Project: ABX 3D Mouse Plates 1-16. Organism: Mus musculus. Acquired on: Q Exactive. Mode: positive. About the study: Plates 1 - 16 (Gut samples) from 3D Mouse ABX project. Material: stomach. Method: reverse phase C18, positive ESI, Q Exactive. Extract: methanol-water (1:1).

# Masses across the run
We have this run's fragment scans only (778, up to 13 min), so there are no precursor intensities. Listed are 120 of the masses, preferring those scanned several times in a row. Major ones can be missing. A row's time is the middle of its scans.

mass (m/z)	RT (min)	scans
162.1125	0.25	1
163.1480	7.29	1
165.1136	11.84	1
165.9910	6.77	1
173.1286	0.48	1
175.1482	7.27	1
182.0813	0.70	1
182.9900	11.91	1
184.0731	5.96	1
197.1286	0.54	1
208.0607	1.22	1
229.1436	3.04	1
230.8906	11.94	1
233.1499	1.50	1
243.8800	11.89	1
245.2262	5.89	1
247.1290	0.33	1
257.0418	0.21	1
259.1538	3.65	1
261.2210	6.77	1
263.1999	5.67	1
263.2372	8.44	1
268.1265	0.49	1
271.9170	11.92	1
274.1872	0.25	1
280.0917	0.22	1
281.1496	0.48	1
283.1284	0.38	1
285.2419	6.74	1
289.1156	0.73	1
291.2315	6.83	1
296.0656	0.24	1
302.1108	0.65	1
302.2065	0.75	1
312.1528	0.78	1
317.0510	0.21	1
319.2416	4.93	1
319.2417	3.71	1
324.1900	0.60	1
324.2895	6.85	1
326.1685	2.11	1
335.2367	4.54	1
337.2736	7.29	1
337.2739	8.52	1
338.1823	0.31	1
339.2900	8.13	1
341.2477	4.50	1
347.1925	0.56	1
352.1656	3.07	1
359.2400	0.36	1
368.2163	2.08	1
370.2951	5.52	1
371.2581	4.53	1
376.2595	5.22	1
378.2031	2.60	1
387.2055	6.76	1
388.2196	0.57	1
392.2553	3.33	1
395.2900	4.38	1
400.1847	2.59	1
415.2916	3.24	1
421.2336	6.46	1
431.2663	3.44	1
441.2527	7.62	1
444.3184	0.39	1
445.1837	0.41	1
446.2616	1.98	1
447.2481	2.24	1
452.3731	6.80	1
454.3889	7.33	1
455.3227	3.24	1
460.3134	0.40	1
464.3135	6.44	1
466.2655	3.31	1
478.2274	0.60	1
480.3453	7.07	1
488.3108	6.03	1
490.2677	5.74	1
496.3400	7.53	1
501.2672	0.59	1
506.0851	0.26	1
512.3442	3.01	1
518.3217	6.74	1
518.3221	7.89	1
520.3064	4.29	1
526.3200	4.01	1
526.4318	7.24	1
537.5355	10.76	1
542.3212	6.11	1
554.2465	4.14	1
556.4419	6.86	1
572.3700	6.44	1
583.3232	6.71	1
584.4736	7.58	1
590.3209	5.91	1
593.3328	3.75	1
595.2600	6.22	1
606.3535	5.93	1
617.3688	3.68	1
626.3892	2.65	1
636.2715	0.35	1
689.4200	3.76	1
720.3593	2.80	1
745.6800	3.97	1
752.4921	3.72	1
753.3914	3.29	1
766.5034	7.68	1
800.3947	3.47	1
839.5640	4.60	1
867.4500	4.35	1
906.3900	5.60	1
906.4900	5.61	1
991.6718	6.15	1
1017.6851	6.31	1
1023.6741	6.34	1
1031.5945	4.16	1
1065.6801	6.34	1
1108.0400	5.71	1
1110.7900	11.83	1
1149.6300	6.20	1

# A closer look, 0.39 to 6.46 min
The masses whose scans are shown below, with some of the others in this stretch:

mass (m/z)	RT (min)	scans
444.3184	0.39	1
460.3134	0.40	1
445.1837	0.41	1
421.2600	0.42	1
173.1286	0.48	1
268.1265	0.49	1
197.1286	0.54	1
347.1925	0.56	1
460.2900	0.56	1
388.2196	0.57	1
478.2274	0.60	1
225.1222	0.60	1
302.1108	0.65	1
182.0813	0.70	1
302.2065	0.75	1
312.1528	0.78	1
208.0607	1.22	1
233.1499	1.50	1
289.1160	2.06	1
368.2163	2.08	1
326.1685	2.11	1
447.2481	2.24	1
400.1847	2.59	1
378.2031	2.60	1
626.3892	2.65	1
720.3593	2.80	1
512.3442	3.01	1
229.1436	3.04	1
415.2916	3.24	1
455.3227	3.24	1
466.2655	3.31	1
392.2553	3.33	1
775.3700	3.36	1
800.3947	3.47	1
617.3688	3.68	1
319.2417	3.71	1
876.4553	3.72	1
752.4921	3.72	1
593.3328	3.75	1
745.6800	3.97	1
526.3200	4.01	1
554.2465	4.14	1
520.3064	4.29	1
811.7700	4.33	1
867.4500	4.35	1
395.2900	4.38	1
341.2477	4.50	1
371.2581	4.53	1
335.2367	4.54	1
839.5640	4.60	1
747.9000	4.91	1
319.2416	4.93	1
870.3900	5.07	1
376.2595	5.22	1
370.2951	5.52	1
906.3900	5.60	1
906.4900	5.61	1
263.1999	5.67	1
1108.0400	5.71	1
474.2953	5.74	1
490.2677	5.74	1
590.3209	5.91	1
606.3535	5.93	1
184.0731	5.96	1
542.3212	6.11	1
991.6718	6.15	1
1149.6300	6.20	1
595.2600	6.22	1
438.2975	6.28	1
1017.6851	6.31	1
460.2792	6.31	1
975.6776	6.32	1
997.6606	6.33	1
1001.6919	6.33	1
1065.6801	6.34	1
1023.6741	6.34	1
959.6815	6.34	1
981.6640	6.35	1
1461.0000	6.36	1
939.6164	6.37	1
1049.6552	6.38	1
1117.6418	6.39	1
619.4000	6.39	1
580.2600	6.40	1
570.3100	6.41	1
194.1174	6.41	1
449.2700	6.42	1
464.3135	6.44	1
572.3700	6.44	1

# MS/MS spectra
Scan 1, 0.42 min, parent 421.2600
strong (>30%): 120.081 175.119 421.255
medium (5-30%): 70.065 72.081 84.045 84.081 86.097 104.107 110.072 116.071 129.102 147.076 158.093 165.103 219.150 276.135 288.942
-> Small ions: 165.103 C9H13N2O+, 147.076 C5H11N2O3+, 120.081 C8H10N+, 116.071 C5H10NO2+, 110.072 C5H8N3+, 104.107 C5H14NO+, 86.097 C5H12N+, 84.081 C5H10N+, 84.045 C4H6NO+, 72.081 C4H10N+, 70.065 C4H8N+. Commonly read as 120.081 (phenylalanine immonium), 104.107 (choline), 84.081 (lysine or pipecolate immonium), though other structures fit. Tentative formulas, best first: C25H33N4O2+ 0.30. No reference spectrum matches.

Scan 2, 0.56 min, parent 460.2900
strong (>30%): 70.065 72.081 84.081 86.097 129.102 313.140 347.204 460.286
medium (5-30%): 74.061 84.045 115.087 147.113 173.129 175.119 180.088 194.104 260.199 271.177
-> Likely formula C19H37N7O6 ([M+H]+, ion C19H38N7O6+). Confidence 0.90.
Structure candidates for C19H37N7O6 [M+H]+, most likely first:
  CCC(C)C(NC(=O)C(CCCNC(=N)N)NC(=O)C(NC(=O)C(C)N)C(C)O)C(=O)O (in silico) (0.08)
  CC(C)CC(NC(=O)C(CCCNC(=N)N)NC(=O)C(NC(=O)C(C)N)C(C)O)C(=O)O (in silico) (0.07)
  other (0.85)
Peaks:
  460.286: precursor
  347.204: C13H27N6O5+
  313.140: C14H21N2O6+
  271.177: C12H23N4O3+
  194.104: C8H12N5O+
  180.088: C7H10N5O+
  175.119: C6H15N4O2+
  173.129: C8H17N2O2+
  147.113: C6H15N2O2+
  129.102: C6H13N2O+
  115.087: C5H11N2O+
  86.097: C5H12N+
  84.081: C5H10N+
  84.045: C4H6NO+
  74.061: C3H8NO+
  72.081: C4H10N+
  70.065: C4H8N+

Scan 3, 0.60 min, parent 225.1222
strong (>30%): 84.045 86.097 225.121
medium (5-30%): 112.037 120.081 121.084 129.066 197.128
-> Tentative composition C11H17N2O3+. This scan alone may not settle the call. Confidence 0.69.
Structure candidates for C11H18N2O4 [M+H-H2O]+, most likely first:
  Pyroglutamylleucine, CC(C)CC(NC(=O)C1CCC(=O)N1)C(=O)O (0.09)
  CC(C)CC1NC(=O)C(CCC(=O)O)NC1=O (0.08)
  other (0.83)
Peaks:
  225.121: precursor
  197.128: C10H17N2O2+
  129.066: C5H9N2O2+
  120.081: C8H10N+
  86.097: C5H12N+
  84.045: C4H6NO+

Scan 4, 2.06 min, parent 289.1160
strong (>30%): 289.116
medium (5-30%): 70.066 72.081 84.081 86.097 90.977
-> Likely formula C13H18N2O4 ([M+Na]+, ion C13H18N2NaO4+). This scan alone may not settle the call. Confidence 0.91.
Structure candidates for C13H18N2O4 [M+Na]+, most likely first:
  COC(=O)C(Cc1ccccc1)NC(=O)C(N)CO (in silico) (0.12)
  other (0.88)
Peaks:
  289.116: precursor
  86.097: C5H12N+
  84.081: C5H10N+
  72.081: C4H10N+
  70.066: C4H8N+

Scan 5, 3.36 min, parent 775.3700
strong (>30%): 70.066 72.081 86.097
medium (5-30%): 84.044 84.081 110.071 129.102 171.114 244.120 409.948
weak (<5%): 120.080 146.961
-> Small ions: 129.102 C6H13N2O+, 110.071 C5H8N3+, 86.097 C5H12N+, 84.081 C5H10N+, 84.044 C4H6NO+, 72.081 C4H10N+, 70.066 C4H8N+. Commonly read as 86.097 (leucine or isoleucine immonium), 84.081 (lysine or pipecolate immonium), 70.066 (proline immonium), though other structures fit. No confident formula. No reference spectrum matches.

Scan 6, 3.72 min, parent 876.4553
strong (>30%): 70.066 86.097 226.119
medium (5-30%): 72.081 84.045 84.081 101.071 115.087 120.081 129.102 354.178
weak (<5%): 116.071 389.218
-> Small ions: 120.081 C8H10N+, 115.087 C5H11N2O+, 101.071 C4H9N2O+, 86.097 C5H12N+, 84.081 C5H10N+, 84.045 C4H6NO+, 72.081 C4H10N+, 70.066 C4H8N+. Commonly read as 86.097 (leucine or isoleucine immonium), 70.066 (proline immonium), though other structures fit. No confident formula. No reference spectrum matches.

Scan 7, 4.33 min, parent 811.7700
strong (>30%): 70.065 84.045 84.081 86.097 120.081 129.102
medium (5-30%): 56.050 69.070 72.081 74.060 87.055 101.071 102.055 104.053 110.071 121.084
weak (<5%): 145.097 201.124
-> Small ions: 129.102 C6H13N2O+, 120.081 C8H10N+, 110.071 C5H8N3+, 102.055 C4H8NO2+, 101.071 C4H9N2O+, 87.055 C3H7N2O+, 86.097 C5H12N+, 84.081 C5H10N+, 84.045 C4H6NO+, 74.060 C3H8NO+, 72.081 C4H10N+, 70.065 C4H8N+, 69.070 C5H9+, 56.050 C3H6N+. Commonly read as 120.081 (phenylalanine immonium), 110.071 (histidine immonium), 86.097 (leucine or isoleucine immonium), though other structures fit. No confident formula. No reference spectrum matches.

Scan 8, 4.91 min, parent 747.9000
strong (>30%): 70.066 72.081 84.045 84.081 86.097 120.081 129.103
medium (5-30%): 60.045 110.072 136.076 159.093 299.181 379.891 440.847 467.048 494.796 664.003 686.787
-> Small ions: 136.076 C8H10NO+, 129.103 C6H13N2O+, 120.081 C8H10N+, 86.097 C5H12N+, 84.081 C5H10N+, 84.045 C4H6NO+, 72.081 C4H10N+, 70.066 C4H8N+, 60.045 C2H6NO+. Commonly read as 136.076 (tyrosine immonium), 120.081 (phenylalanine immonium), 86.097 (leucine or isoleucine immonium), though other structures fit. No confident formula. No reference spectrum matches.

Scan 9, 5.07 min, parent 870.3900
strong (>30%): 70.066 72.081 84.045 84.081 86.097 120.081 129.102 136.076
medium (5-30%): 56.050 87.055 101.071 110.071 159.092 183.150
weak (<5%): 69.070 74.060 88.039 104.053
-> Small ions: 159.092 C10H11N2+, 129.102 C6H13N2O+, 120.081 C8H10N+, 110.071 C5H8N3+, 101.071 C4H9N2O+, 87.055 C3H7N2O+, 86.097 C5H12N+, 84.081 C5H10N+, 84.045 C4H6NO+, 72.081 C4H10N+, 70.066 C4H8N+, 56.050 C3H6N+. Commonly read as 159.092 (tryptophan immonium), 120.081 (phenylalanine immonium), 110.071 (histidine immonium), though other structures fit. No confident formula. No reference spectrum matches.

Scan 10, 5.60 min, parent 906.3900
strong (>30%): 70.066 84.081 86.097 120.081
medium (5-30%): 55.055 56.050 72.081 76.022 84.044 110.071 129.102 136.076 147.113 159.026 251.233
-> Small ions: 147.113 C6H15N2O2+, 136.076 C8H10NO+, 129.102 C6H13N2O+, 120.081 C8H10N+, 110.071 C5H8N3+, 86.097 C5H12N+, 84.081 C5H10N+, 84.044 C4H6NO+, 72.081 C4H10N+, 70.066 C4H8N+, 56.050 C3H6N+, 55.055 C4H7+. Commonly read as 120.081 (phenylalanine immonium), 110.071 (histidine immonium), 86.097 (leucine or isoleucine immonium), though other structures fit. No confident formula. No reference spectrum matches.

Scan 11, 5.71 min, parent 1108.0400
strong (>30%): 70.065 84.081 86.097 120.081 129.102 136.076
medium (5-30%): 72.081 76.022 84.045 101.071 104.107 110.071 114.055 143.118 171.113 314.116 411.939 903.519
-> Small ions: 143.118 C7H15N2O+, 136.076 C8H10NO+, 120.081 C8H10N+, 114.055 C5H8NO2+, 110.071 C5H8N3+, 104.107 C5H14NO+, 101.071 C4H9N2O+, 86.097 C5H12N+, 84.081 C5H10N+, 84.045 C4H6NO+, 72.081 C4H10N+, 70.065 C4H8N+. Commonly read as 136.076 (tyrosine immonium), 120.081 (phenylalanine immonium), 110.071 (histidine immonium), though other structures fit. No confident formula. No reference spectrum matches.

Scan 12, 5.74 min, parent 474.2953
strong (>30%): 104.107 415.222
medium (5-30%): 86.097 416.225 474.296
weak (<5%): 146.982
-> Tentatively the lipid LPC O-14:1 (C22H46NO6P, [M+Na]+). Confidence 0.65.
Peaks:
  474.296: precursor
  415.222: C19H37NaO6P+
  146.982: C2H5NaO4P+
  104.107: C5H14NO+
  86.097: C5H12N+

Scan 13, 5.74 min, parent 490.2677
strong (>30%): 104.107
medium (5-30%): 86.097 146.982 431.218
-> Appears at about the same time as scan 12, and together they fit one molecule, C22H46NO6P, as [M+Na]+ there and [M+K]+ here. Going by this scan only: Small ions: 104.107 C5H14NO+, 86.097 C5H12N+. Commonly read as 104.107 (choline), 86.097 (leucine or isoleucine immonium), though other structures fit. No confident formula. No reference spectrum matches.

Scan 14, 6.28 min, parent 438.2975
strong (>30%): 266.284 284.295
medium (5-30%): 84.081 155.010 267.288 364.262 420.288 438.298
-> [M+H]+ of LPE O-16:1, C21H44NO6P; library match, given at the level the spectrum supports. Double-bond position and branching are not determined.
Peaks:
  438.298: precursor
  420.288: C21H43NO5P+
  364.262: C18H39NO4P+
  284.295: C18H38NO+
  266.284: C18H36N+
  155.010: C3H8O5P+
  84.081: C5H10N+

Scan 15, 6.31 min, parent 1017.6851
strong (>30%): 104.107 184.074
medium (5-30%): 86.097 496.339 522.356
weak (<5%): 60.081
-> Small ions: 104.107 C5H14NO+, 86.097 C5H12N+. Commonly read as 104.107 (choline), though other structures fit. No confident formula. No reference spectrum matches.

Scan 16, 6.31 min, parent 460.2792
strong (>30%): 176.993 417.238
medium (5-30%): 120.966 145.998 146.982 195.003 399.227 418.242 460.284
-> Elutes with scan 14, and together they fit one molecule, C21H44NO6P, as [M+H]+ there and [M+Na]+ here. Tentatively the lipid LPE O-16:1 (C21H44NO6P, [M+Na]+). Confidence 0.54.
Peaks:
  460.284: precursor
  417.238: C19H39NaO6P+
  399.227: C19H37NaO5P+
  195.003: C3H9NaO6P+
  176.993: C3H7NaO5P+
  146.982: C2H5NaO4P+
  145.998: C2H6NNaO3P+

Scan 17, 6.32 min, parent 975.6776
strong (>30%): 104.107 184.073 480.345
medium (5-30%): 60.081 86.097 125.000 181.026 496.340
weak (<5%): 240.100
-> Small ions: 104.107 C5H14NO+, 86.097 C5H12N+, 60.081 C3H10N+. Commonly read as 104.107 (choline), though other structures fit. No confident formula. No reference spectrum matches.

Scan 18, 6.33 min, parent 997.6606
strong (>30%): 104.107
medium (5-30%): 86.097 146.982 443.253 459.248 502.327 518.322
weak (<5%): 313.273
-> Small ions: 104.107 C5H14NO+, 86.097 C5H12N+. Commonly read as 104.107 (choline), 86.097 (leucine or isoleucine immonium), though other structures fit. No confident formula. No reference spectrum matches.

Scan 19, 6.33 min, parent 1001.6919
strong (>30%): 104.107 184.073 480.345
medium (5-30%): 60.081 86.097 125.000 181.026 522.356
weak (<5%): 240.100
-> Small ions: 104.107 C5H14NO+, 86.097 C5H12N+, 60.081 C3H10N+. Commonly read as 104.107 (choline), though other structures fit. No confident formula. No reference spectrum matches.

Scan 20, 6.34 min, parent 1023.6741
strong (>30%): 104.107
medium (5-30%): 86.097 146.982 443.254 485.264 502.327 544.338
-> Small ions: 104.107 C5H14NO+, 86.097 C5H12N+. Commonly read as 104.107 (choline), 86.097 (leucine or isoleucine immonium), though other structures fit. No confident formula. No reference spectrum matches.

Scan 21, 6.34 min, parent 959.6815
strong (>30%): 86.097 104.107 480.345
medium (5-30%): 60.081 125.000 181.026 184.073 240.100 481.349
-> Tentative composition C48H101N2O12P2+. Confidence 0.69.
Peaks:
  480.345: C24H51NO6P+
  240.100: C8H19NO5P+
  184.073: C5H15NO4P+
  181.026: C5H10O5P+
  125.000: C2H6O4P+
  104.107: C5H14NO+
  86.097: C5H12N+
  60.081: C3H10N+

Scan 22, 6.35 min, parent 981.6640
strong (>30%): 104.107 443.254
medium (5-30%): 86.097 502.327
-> Likely the lipid LPC O-16:1 (C24H50NO6P, [2M+Na]+). This ion alone may not settle the call. Confidence 0.75.
Peaks:
  502.327: C24H50NNaO6P+
  104.107: C5H14NO+
  86.097: C5H12N+

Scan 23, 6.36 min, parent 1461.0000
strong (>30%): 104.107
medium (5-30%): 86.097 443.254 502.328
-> Small ions: 104.107 C5H14NO+, 86.097 C5H12N+. Commonly read as 104.107 (choline), 86.097 (leucine or isoleucine immonium), though other structures fit. No confident formula. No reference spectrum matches.

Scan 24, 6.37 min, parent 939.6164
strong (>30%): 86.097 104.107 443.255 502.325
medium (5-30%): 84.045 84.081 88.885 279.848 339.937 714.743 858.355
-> Small ions: 104.107 C5H14NO+, 86.097 C5H12N+, 84.081 C5H10N+, 84.045 C4H6NO+. Commonly read as 104.107 (choline), 86.097 (leucine or isoleucine immonium), though other structures fit. No confident formula. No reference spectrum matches.

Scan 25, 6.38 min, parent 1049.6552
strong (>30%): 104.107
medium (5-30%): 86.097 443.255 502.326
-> Small ions: 104.107 C5H14NO+, 86.097 C5H12N+. Commonly read as 104.107 (choline), 86.097 (leucine or isoleucine immonium), though other structures fit. No confident formula. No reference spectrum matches.

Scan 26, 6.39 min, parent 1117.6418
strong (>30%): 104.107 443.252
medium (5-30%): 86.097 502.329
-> Small ions: 104.107 C5H14NO+, 86.097 C5H12N+. Commonly read as 104.107 (choline), 86.097 (leucine or isoleucine immonium), though other structures fit. No confident formula. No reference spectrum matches.

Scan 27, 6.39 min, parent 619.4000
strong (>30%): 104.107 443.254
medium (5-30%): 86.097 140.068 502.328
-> Small ions: 104.107 C5H14NO+, 86.097 C5H12N+. Commonly read as 104.107 (choline), 86.097 (leucine or isoleucine immonium), though other structures fit. No confident formula. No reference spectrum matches.

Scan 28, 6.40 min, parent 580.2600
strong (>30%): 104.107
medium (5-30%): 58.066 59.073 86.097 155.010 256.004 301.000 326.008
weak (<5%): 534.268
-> Small ions: 104.107 C5H14NO+, 86.097 C5H12N+, 58.066 C3H8N+. Commonly read as 104.107 (choline), though other structures fit. No confident formula. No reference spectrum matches.

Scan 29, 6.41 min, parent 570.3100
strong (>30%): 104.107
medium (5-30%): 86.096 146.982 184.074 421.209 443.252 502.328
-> Small ions: 104.107 C5H14NO+, 86.096 C5H12N+. Commonly read as 104.107 (choline), though other structures fit. No confident formula. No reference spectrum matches.

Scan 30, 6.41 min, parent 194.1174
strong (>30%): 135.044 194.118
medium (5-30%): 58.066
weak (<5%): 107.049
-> Tentatively (4-carboxyphenyl)methyl-trimethylazanium, C[N+](C)(C)Cc1ccc(C(=O)O)cc1 (C11H16NO2, [M]+). Confidence 0.58.
Structure candidates for C11H16NO2 [M]+, most likely first:
  (4-carboxyphenyl)methyl-trimethylazanium, C[N+](C)(C)Cc1ccc(C(=O)O)cc1 (0.58)
  (3-carboxyphenyl)methyl-trimethylazanium, C[N+](C)(C)Cc1cccc(C(=O)O)c1 (0.06)
  other (0.36)
Peaks:
  194.118: precursor
  135.044: C8H7O2+
  107.049: C7H7O+
  58.066: C3H8N+

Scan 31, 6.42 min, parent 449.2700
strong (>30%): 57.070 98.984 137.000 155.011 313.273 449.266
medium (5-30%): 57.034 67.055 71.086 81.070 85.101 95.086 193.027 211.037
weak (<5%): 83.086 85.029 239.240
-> Small ions: 95.086 C7H11+, 85.101 C6H13+, 81.070 C6H9+, 71.086 C5H11+, 67.055 C5H7+, 57.070 C4H9+, 57.034 C3H5O+. No confident formula. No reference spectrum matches.

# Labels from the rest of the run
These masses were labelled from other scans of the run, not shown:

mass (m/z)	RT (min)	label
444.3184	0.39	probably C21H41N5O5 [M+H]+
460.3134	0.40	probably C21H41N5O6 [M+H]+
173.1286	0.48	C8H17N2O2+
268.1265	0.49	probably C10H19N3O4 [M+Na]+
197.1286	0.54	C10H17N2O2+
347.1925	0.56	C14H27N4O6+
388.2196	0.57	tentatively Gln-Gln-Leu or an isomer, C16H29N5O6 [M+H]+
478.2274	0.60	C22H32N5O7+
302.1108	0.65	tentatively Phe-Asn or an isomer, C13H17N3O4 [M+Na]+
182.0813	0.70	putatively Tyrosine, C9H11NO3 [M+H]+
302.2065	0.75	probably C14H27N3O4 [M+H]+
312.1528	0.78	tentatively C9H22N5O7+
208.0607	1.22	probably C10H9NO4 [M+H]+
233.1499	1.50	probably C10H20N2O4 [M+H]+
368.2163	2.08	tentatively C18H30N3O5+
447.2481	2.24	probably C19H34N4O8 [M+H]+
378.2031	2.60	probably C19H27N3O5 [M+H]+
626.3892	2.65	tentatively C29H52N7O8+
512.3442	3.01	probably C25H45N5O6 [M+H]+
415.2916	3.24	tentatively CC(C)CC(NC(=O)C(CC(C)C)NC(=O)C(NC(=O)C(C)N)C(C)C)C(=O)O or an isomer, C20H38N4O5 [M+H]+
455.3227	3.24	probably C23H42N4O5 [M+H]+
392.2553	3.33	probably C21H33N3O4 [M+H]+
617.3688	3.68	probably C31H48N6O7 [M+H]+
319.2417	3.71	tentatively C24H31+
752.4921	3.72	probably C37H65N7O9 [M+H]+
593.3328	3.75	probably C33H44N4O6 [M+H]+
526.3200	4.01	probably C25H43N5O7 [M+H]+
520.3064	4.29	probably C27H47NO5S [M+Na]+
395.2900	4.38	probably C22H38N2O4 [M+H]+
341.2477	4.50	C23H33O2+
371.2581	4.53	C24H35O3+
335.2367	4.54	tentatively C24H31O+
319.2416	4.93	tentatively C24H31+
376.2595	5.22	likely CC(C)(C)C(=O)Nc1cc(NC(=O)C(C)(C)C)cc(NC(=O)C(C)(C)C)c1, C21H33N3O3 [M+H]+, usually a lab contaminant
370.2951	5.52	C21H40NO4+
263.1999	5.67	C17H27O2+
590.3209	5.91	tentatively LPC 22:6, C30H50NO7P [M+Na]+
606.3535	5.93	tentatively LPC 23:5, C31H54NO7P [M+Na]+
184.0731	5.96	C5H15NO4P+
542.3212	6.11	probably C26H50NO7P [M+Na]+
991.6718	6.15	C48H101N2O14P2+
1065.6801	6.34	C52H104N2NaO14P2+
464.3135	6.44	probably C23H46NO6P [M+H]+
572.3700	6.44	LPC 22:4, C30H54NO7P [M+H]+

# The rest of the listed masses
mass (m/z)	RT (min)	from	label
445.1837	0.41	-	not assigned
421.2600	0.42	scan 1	not assigned
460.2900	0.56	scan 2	probably C19H37N7O6 [M+H]+
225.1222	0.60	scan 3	tentatively C11H17N2O3+
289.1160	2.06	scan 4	probably C13H18N2O4 [M+Na]+
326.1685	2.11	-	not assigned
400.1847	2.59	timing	probably [M+Na]+ of the molecule that gives 378.2031 (C19H27N3O5)
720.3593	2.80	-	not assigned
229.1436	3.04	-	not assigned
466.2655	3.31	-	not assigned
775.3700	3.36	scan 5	not assigned
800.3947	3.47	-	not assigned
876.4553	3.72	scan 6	not assigned
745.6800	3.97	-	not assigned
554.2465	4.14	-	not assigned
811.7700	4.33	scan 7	not assigned
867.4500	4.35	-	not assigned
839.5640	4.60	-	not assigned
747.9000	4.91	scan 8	not assigned
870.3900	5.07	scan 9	not assigned
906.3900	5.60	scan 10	not assigned
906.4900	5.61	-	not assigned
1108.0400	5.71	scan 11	not assigned
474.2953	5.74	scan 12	tentatively LPC O-14:1, C22H46NO6P [M+Na]+
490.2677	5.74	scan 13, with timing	probably [M+K]+ of the molecule that gives 474.2953 (tentatively LPC O-14:1)
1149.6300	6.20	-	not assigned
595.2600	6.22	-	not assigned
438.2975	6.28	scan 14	putatively LPE O-16:1, C21H44NO6P [M+H]+
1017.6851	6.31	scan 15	not assigned
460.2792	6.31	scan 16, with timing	probably [M+Na]+ of the molecule that gives 438.2975 (putatively LPE O-16:1)
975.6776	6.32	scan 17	not assigned
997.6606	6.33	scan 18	not assigned
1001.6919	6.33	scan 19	not assigned
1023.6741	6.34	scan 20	not assigned
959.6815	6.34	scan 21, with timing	probably [2M+H]+ of the molecule that gives 981.6640 (likely LPC O-16:1)
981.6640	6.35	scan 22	likely LPC O-16:1, C24H50NO6P [2M+Na]+
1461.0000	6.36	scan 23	not assigned
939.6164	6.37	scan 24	not assigned
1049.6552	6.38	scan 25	not assigned
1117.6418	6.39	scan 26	not assigned
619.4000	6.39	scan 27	not assigned
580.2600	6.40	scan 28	not assigned
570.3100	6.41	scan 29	not assigned
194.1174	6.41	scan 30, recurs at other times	tentatively (4-carboxyphenyl)methyl-trimethylazanium, C11H16NO2 [M]+, usually a lab contaminant (perhaps background, or a peak's tail)
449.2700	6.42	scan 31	not assigned

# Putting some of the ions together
- At 2.60 min, 2 masses probably come from one molecule, C19H27N3O5: 378.2031 [M+H]+ and 400.1847 [M+Na]+.
- At 5.74 min, 2 masses probably come from one molecule, tentatively LPC O-14:1 (C22H46NO6P): 474.2953 [M+Na]+ and 490.2677 [M+K]+.
- At 6.28 min, 2 masses probably come from one molecule, putatively LPE O-16:1 (C21H44NO6P): 438.2975 [M+H]+ and 460.2792 [M+Na]+.
- At 6.35 min, 2 masses probably come from one molecule, likely LPC O-16:1 (C24H50NO6P): 981.6640 [2M+Na]+ and 959.6815 [2M+H]+.